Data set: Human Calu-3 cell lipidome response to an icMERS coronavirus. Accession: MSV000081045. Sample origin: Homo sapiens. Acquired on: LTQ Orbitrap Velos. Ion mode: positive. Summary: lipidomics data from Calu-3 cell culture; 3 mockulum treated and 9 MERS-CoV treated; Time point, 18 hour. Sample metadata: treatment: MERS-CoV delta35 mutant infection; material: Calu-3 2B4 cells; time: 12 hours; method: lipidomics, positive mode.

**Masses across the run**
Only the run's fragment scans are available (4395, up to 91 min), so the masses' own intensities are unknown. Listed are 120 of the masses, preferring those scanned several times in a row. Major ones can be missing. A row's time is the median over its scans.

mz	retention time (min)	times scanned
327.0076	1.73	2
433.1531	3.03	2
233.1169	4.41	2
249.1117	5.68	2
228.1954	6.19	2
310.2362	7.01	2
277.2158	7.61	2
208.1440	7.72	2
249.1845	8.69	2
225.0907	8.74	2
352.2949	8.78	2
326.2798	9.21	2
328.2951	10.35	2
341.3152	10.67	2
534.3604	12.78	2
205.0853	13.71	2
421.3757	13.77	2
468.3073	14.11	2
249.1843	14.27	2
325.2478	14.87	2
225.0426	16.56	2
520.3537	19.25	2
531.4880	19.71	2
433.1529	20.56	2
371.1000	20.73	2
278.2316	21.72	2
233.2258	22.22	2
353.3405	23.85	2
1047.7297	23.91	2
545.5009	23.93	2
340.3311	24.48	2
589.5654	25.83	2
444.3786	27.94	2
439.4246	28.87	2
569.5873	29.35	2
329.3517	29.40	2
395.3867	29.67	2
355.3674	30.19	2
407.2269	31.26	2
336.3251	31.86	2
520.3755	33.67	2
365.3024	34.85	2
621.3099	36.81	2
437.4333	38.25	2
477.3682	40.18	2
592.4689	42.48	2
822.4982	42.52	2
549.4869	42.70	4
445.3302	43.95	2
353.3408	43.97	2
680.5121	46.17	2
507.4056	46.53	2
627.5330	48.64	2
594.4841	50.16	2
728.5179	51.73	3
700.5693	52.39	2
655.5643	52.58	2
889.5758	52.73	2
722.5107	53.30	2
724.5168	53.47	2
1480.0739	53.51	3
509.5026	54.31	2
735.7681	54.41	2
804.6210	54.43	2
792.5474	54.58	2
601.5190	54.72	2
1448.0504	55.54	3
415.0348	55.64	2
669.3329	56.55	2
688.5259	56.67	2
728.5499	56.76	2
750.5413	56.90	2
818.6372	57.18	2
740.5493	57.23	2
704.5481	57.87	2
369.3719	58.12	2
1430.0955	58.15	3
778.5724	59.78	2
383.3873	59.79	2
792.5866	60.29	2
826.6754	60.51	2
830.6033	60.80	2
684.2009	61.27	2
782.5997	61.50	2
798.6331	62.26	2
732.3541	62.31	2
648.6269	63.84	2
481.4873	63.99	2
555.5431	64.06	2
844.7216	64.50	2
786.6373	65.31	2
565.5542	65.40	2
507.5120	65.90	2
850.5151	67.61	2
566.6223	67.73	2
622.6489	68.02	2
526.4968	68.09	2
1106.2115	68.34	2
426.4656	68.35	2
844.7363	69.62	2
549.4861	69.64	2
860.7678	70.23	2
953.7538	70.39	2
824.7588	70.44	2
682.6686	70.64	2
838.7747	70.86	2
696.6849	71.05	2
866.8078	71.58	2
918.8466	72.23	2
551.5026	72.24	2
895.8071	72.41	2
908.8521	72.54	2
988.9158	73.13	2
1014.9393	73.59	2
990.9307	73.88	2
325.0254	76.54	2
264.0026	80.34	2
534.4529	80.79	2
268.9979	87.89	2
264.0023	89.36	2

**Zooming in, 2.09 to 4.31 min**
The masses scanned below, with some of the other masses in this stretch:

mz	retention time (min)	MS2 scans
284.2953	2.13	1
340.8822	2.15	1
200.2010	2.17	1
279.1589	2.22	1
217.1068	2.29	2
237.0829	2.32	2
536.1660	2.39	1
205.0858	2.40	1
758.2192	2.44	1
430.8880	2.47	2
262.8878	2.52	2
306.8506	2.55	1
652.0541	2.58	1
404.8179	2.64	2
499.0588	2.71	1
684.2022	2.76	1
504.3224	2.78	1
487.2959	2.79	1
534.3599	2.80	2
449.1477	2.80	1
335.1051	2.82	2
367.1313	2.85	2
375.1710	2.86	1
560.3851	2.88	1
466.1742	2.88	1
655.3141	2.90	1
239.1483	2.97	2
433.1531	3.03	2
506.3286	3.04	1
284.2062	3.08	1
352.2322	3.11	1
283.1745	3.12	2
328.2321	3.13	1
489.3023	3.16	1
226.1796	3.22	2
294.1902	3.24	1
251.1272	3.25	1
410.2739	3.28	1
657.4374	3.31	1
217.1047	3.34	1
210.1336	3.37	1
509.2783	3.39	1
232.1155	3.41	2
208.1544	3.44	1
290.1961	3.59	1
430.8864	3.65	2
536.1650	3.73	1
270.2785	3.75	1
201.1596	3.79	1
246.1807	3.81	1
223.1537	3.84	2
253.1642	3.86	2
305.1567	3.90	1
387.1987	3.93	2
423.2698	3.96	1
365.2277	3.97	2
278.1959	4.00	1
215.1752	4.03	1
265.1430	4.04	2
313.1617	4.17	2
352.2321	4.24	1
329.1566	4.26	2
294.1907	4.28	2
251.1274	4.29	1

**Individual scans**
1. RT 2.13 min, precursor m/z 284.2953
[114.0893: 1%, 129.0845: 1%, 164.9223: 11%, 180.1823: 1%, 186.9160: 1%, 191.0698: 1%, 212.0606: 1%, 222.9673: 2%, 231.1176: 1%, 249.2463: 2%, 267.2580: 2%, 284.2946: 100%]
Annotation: Ion formula probably C18H38NO+.

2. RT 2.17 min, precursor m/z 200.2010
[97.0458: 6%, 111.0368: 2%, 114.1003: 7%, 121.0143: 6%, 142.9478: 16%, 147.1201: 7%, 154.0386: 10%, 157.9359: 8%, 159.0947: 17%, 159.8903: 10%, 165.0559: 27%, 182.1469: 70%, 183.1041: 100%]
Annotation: Ion formula probably C12H26NO+. A better scan would help confirm this. Much of the strong signal is not assigned to this ion.

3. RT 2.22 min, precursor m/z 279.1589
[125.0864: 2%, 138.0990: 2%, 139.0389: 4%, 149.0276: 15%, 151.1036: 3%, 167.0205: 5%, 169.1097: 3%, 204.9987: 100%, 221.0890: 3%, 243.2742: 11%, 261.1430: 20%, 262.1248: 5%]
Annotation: Ion formula probably C16H23O4+. A better scan would help confirm this. Much of the strong signal is not assigned to this ion.

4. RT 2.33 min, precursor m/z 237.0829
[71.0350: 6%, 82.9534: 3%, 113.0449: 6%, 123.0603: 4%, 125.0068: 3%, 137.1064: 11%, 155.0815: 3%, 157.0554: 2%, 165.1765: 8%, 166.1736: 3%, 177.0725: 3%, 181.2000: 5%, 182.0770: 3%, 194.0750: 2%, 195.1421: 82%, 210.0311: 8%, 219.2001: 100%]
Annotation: Reads as inorganic or metal-containing ion. A better scan would help confirm this. Confidence 0.91.

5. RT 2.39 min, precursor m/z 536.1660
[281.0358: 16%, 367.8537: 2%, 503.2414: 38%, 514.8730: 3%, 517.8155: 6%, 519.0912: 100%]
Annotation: Reads as siloxane background ion. A better scan would help confirm this. Confidence 0.88.

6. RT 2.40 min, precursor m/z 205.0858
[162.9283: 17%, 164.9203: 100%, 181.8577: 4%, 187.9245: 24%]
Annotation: Reads as inorganic or metal-containing ion. Confidence 0.80.

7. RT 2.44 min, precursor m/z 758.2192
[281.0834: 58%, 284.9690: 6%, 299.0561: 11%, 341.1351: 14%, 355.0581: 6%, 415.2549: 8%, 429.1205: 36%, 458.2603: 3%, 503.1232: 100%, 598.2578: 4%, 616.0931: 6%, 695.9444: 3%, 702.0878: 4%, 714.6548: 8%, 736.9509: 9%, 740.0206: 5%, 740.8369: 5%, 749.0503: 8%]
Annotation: Reads as siloxane background ion. A better scan would help confirm this. Confidence 0.93.

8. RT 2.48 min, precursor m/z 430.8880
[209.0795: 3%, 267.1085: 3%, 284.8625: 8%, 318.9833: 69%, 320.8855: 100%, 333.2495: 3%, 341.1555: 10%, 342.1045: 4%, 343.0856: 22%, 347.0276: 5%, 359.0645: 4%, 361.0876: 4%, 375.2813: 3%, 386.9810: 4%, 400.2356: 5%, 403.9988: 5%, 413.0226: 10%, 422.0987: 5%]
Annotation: Reads as inorganic or metal-containing ion. A better scan would help confirm this. Confidence 0.78.

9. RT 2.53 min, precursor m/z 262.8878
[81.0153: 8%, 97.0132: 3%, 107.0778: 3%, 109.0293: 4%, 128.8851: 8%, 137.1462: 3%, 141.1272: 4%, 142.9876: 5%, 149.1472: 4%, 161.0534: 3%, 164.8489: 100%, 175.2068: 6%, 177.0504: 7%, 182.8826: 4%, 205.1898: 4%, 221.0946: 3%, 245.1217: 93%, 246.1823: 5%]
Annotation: Reads as inorganic or metal-containing ion. A better scan would help confirm this. Confidence 0.75.

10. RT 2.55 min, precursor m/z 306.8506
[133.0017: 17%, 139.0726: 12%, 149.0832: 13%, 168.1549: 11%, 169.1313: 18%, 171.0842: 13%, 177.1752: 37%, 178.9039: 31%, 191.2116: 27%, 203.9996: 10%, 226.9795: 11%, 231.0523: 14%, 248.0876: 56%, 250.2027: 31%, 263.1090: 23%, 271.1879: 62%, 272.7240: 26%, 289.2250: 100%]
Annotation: Reads as inorganic or metal-containing ion. A better scan would help confirm this. Confidence 0.78.

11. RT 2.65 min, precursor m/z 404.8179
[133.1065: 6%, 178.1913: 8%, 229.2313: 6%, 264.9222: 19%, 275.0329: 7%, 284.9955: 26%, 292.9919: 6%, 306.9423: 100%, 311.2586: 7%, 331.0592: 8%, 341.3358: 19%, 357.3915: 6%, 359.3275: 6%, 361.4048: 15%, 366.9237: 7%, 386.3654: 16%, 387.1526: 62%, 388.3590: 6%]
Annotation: Reads as inorganic or metal-containing ion. A better scan would help confirm this. Confidence 0.78.

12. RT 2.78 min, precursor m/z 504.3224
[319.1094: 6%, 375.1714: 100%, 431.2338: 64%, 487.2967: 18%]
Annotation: Fragment formulas: 487.2967 C29H44O4P+, 431.2338 C25H36O4P+, 375.1714 C21H28O4P+. Ion formula probably C29H47NO4P+. Confidence 0.59.
Possible structures for C29H43O4P [M+NH4]+ (probability): CC(C)(C)c1cc2c(c(C(C)(C)C)c1)OP(=O)(O)Oc1c(cc(C(C)(C)C)cc1C(C)(C)C)C2 0.47; none of these 0.53

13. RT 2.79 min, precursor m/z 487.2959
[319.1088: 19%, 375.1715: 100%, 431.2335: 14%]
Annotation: [M+H]+ of C29H43O4P; best candidate, uncertain: CC(C)(C)c1cc2c(c(C(C)(C)C)c1)OP(=O)(O)Oc1c(cc(C(C)(C)C)cc1C(C)(C)C)C2. Confidence 0.54.
Possible structures for C29H43O4P [M+H]+ (probability): CC(C)(C)c1cc2c(c(C(C)(C)C)c1)OP(=O)(O)Oc1c(cc(C(C)(C)C)cc1C(C)(C)C)C2 0.54; CC(C)(C)c1ccc2c(C(C)(C)C)c1Cc1c(C(C)(C)C)ccc(c1C(C)(C)C)OP(=O)(O)O2 0.04; COP1(=O)Oc2c(cc(C(C)(C)C)cc2C(C)(C)C)-c2cc(C(C)(C)C)cc(C(C)(C)C)c2O1 0.04; CC(C)(C)c1cc2c(c(C(C)(C)C)c1)Cc1c(cc(C(C)(C)C)cc1C(C)(C)C)OP(=O)(O)O2 0.04; none of these 0.34

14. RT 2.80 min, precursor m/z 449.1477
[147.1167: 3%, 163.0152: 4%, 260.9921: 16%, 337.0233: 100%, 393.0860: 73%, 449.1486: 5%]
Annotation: Peaks explained: 393.0860 C15H23O8P2+, 337.0233 C11H15O8P2+, 260.9921 C5H11O8P2+. [M+H]+ of C19H30O8P2; best candidate, uncertain: CC(C)(C)c1ccc(OP2(=O)OCC3(COP(=O)(O)OC3)CO2)c(C(C)(C)C)c1. Confidence 0.52.
Possible structures for C19H30O8P2 [M+H]+ (probability): CC(C)(C)c1ccc(OP2(=O)OCC3(COP(=O)(O)OC3)CO2)c(C(C)(C)C)c1 0.52; none of these 0.48

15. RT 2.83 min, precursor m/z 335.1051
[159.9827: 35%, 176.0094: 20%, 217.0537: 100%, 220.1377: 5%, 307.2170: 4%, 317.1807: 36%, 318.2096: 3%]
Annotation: The ion is C16H19N2O4S+. A better scan would help confirm this.

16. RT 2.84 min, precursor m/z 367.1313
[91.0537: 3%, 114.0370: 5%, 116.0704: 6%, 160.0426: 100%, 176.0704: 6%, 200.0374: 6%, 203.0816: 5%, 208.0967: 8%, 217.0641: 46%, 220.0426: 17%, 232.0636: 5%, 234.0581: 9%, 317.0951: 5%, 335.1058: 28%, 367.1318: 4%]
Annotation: [M+H]+ of C17H22N2O5S, probably COC(=O)C(NC(=O)Cc1ccccc1)C1NC(C(=O)O)C(C)(C)S1. Confidence 0.72. Likely class: Carboxylic acids and derivatives.
Possible structures for C17H22N2O5S [M+H]+ (probability): COC(=O)C(NC(=O)Cc1ccccc1)C1NC(C(=O)O)C(C)(C)S1 0.72; none of these 0.28

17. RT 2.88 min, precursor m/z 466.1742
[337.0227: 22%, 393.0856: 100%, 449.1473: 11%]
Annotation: Appears at about the same time as scan 14, and the two masses fit one molecule, C19H30O8P2, as [M+H]+ there and [M+NH4]+ here. So this ion is probably C19H34NO8P2+.

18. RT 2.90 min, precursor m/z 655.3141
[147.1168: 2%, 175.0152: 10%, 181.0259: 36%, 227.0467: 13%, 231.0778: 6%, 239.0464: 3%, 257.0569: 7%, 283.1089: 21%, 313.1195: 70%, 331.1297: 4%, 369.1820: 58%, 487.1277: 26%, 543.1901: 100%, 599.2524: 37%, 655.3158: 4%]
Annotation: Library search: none. Formula candidates: C33H53O9P2+, score 0.26; C40H44N2NaO5+, score 0.26. Losses from the precursor: C4H8 to 599.2524.

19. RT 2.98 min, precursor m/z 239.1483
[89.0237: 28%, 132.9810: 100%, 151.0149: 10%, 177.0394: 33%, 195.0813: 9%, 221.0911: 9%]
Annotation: The ion is C10H23O6+. A better scan would help confirm this. Much of the strong signal is not assigned to this ion.

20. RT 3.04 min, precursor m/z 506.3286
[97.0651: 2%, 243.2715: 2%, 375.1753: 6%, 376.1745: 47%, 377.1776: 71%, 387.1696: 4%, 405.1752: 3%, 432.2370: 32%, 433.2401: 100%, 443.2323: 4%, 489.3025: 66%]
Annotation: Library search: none. Formula candidates: C29H48NO4S+, score 0.58; C23H49NNaO9+, score 0.15. Losses from the precursor: NH3 to 489.3025.

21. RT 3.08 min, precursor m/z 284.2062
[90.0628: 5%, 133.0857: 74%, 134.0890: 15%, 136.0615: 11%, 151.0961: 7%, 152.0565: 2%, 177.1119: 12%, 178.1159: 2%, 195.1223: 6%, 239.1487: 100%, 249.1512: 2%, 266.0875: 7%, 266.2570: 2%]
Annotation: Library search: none. No formula scored well. Losses from the precursor: C2H7N to 239.1487.

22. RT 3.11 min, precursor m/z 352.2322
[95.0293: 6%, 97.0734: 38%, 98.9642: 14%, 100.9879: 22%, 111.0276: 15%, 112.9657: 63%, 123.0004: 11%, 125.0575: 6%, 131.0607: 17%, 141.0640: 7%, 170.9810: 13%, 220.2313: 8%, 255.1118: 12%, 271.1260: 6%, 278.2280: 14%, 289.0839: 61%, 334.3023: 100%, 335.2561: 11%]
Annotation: The ion is C16H34NO7+. A better scan would help confirm this. Much of the strong signal is not assigned to this ion.

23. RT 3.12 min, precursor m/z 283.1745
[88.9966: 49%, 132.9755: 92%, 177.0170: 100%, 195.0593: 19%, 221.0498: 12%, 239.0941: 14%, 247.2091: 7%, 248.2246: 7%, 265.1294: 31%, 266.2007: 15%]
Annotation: The ion is C12H27O7+. A better scan would help confirm this. Much of the strong signal is not assigned to this ion.

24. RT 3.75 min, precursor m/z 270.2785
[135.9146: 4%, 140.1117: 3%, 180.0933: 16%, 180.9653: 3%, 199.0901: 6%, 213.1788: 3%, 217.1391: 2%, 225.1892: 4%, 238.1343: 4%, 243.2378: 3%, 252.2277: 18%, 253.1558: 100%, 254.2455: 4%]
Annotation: Ion formula probably C17H36NO+. Much of the strong signal is not assigned to this ion.

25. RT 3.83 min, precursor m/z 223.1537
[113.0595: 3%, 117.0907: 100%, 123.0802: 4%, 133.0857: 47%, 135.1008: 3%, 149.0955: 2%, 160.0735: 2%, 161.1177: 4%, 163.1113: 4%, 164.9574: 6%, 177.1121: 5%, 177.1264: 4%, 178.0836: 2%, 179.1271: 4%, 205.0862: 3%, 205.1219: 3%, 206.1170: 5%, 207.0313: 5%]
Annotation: [M+H]+ of C10H22O5; best candidate, uncertain: 3,6,9,12-Tetraoxatetradecan-1-ol, CCOCCOCCOCCOCCO. Confidence 0.68.
Possible structures for C10H22O5 [M+H]+ (probability): 3,6,9,12-Tetraoxatetradecan-1-ol, CCOCCOCCOCCOCCO 0.68; none of these 0.32

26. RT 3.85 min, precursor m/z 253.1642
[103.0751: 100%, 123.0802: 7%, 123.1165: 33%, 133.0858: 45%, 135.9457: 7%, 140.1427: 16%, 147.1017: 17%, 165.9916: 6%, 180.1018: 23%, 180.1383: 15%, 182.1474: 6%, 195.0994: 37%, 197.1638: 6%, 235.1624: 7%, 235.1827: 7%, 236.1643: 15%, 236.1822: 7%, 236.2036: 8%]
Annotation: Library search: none. No formula scored well. Fragments with one fitting formula: 147.1017 C7H15O3+, 140.1427 C9H18N+, 133.0858 C6H13O3+, 103.0751 C5H11O2+. Possible markers: 133.0858 (polyethylene glycol unit).

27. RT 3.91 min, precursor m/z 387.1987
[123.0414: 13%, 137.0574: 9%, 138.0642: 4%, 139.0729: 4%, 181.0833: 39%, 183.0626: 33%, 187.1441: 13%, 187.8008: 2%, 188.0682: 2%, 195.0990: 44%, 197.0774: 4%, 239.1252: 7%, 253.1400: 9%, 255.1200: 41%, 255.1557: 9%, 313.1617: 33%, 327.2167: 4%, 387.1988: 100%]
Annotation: Ion C17H32NaO8+, likely [M+Na]+ of C17H32O8; structure open. Confidence 0.85.

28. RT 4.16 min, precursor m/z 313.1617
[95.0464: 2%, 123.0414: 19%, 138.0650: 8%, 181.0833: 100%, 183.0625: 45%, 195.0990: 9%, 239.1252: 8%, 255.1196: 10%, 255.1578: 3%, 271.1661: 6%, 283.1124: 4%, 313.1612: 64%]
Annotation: Ion C14H26NaO6+, likely [M+Na]+ of C14H26O6; structure open. Confidence 0.87.

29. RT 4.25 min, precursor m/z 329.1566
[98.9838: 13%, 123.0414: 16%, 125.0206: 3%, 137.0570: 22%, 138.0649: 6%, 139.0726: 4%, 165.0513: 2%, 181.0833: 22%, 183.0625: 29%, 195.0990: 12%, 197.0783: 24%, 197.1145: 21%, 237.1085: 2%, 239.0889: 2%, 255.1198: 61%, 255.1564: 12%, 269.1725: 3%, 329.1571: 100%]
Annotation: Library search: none. Formula candidates: C14H26NaO7+, score 0.17. Losses from the precursor: C2H2O3 to 255.1564, C5H8O4 to 197.1145.

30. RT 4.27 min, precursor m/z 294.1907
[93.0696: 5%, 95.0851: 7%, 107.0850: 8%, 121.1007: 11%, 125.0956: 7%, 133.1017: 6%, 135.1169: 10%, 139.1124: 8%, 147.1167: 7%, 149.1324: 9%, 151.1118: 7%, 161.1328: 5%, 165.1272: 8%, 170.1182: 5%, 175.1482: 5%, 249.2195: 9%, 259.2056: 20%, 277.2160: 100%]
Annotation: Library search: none. No formula scored well. Fragments with one fitting formula: 161.1328 C12H17+, 93.0696 C7H9+.

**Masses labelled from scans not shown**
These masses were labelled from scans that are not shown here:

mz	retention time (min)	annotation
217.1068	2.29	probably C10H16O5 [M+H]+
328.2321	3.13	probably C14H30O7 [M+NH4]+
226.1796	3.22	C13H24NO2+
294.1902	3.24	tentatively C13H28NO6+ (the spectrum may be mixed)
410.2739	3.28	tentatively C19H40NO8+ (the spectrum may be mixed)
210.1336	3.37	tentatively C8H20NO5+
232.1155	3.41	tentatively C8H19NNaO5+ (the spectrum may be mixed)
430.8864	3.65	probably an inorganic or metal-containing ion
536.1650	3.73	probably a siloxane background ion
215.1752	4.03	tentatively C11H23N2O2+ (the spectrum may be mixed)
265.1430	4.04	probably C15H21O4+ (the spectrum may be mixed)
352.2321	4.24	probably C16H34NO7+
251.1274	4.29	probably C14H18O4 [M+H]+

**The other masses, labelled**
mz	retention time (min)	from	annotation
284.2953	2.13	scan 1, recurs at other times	tentatively C18H38NO+ (perhaps background, or a peak's tail)
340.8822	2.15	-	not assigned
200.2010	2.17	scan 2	tentatively C12H26NO+ (the spectrum may be mixed)
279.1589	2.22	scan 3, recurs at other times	tentatively C16H23O4+ (the spectrum may be mixed) (perhaps background, or a peak's tail)
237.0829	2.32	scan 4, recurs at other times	probably an inorganic or metal-containing ion (perhaps background, or a peak's tail)
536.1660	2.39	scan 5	probably a siloxane background ion
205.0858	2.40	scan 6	probably an inorganic or metal-containing ion
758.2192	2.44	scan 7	probably a siloxane background ion
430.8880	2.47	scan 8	probably an inorganic or metal-containing ion
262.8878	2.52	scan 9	probably an inorganic or metal-containing ion
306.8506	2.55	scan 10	probably an inorganic or metal-containing ion
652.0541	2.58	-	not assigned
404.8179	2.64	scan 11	probably an inorganic or metal-containing ion
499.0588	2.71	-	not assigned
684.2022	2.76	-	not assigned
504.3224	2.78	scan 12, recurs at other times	tentatively C29H47NO4P+ (perhaps background, or a peak's tail)
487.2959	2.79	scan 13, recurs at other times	tentatively CC(C)(C)c1cc2c(c(C(C)(C)C)c1)OP(=O)(O)Oc1c(cc(C(C)(C)C)cc1C(C)(C)C)C2, C29H43O4P [M+H]+, usually a lab contaminant (perhaps background, or a peak's tail)
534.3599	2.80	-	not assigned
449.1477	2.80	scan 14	tentatively CC(C)(C)c1ccc(OP2(=O)OCC3(COP(=O)(O)OC3)CO2)c(C(C)(C)C)c1, C19H30O8P2 [M+H]+, usually a lab contaminant
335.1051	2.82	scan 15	probably C16H19N2O4S+
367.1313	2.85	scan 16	likely COC(=O)C(NC(=O)Cc1ccccc1)C1NC(C(=O)O)C(C)(C)S1, C17H22N2O5S [M+H]+
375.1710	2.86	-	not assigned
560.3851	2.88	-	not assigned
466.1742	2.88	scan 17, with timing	probably [M+NH4]+ of the molecule that gives 449.1477 (C19H30O8P2), usually a lab contaminant
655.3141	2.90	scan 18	not assigned
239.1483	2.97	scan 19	probably C10H23O6+ (the spectrum may be mixed)
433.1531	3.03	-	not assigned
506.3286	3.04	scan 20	not assigned
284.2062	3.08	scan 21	not assigned
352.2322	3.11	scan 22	probably C16H34NO7+ (the spectrum may be mixed)
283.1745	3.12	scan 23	probably C12H27O7+ (the spectrum may be mixed)
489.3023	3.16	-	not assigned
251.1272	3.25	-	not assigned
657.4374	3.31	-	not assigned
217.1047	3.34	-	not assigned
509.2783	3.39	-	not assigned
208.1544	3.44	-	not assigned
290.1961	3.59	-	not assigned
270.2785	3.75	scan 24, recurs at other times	tentatively C17H36NO+ (the spectrum may be mixed) (perhaps background, or a peak's tail)
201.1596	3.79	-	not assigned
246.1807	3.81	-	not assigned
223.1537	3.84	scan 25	tentatively 3,6,9,12-Tetraoxatetradecan-1-ol, C10H22O5 [M+H]+, usually a lab contaminant
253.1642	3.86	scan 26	not assigned
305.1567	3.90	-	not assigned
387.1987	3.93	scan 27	probably C17H32O8 [M+Na]+
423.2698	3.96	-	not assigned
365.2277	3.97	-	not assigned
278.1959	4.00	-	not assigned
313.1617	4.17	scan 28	probably C14H26O6 [M+Na]+
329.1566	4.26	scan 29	not assigned
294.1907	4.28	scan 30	not assigned

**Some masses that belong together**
- At 2.80 min, 2 masses probably come from one molecule, tentatively CC(C)(C)c1ccc(OP2(=O)OCC3(COP(=O)(O)OC3)CO2)c(C(C)(C)C)c1 (C19H30O8P2), usually a lab contaminant: 449.1477 [M+H]+ and 466.1742 [M+NH4]+.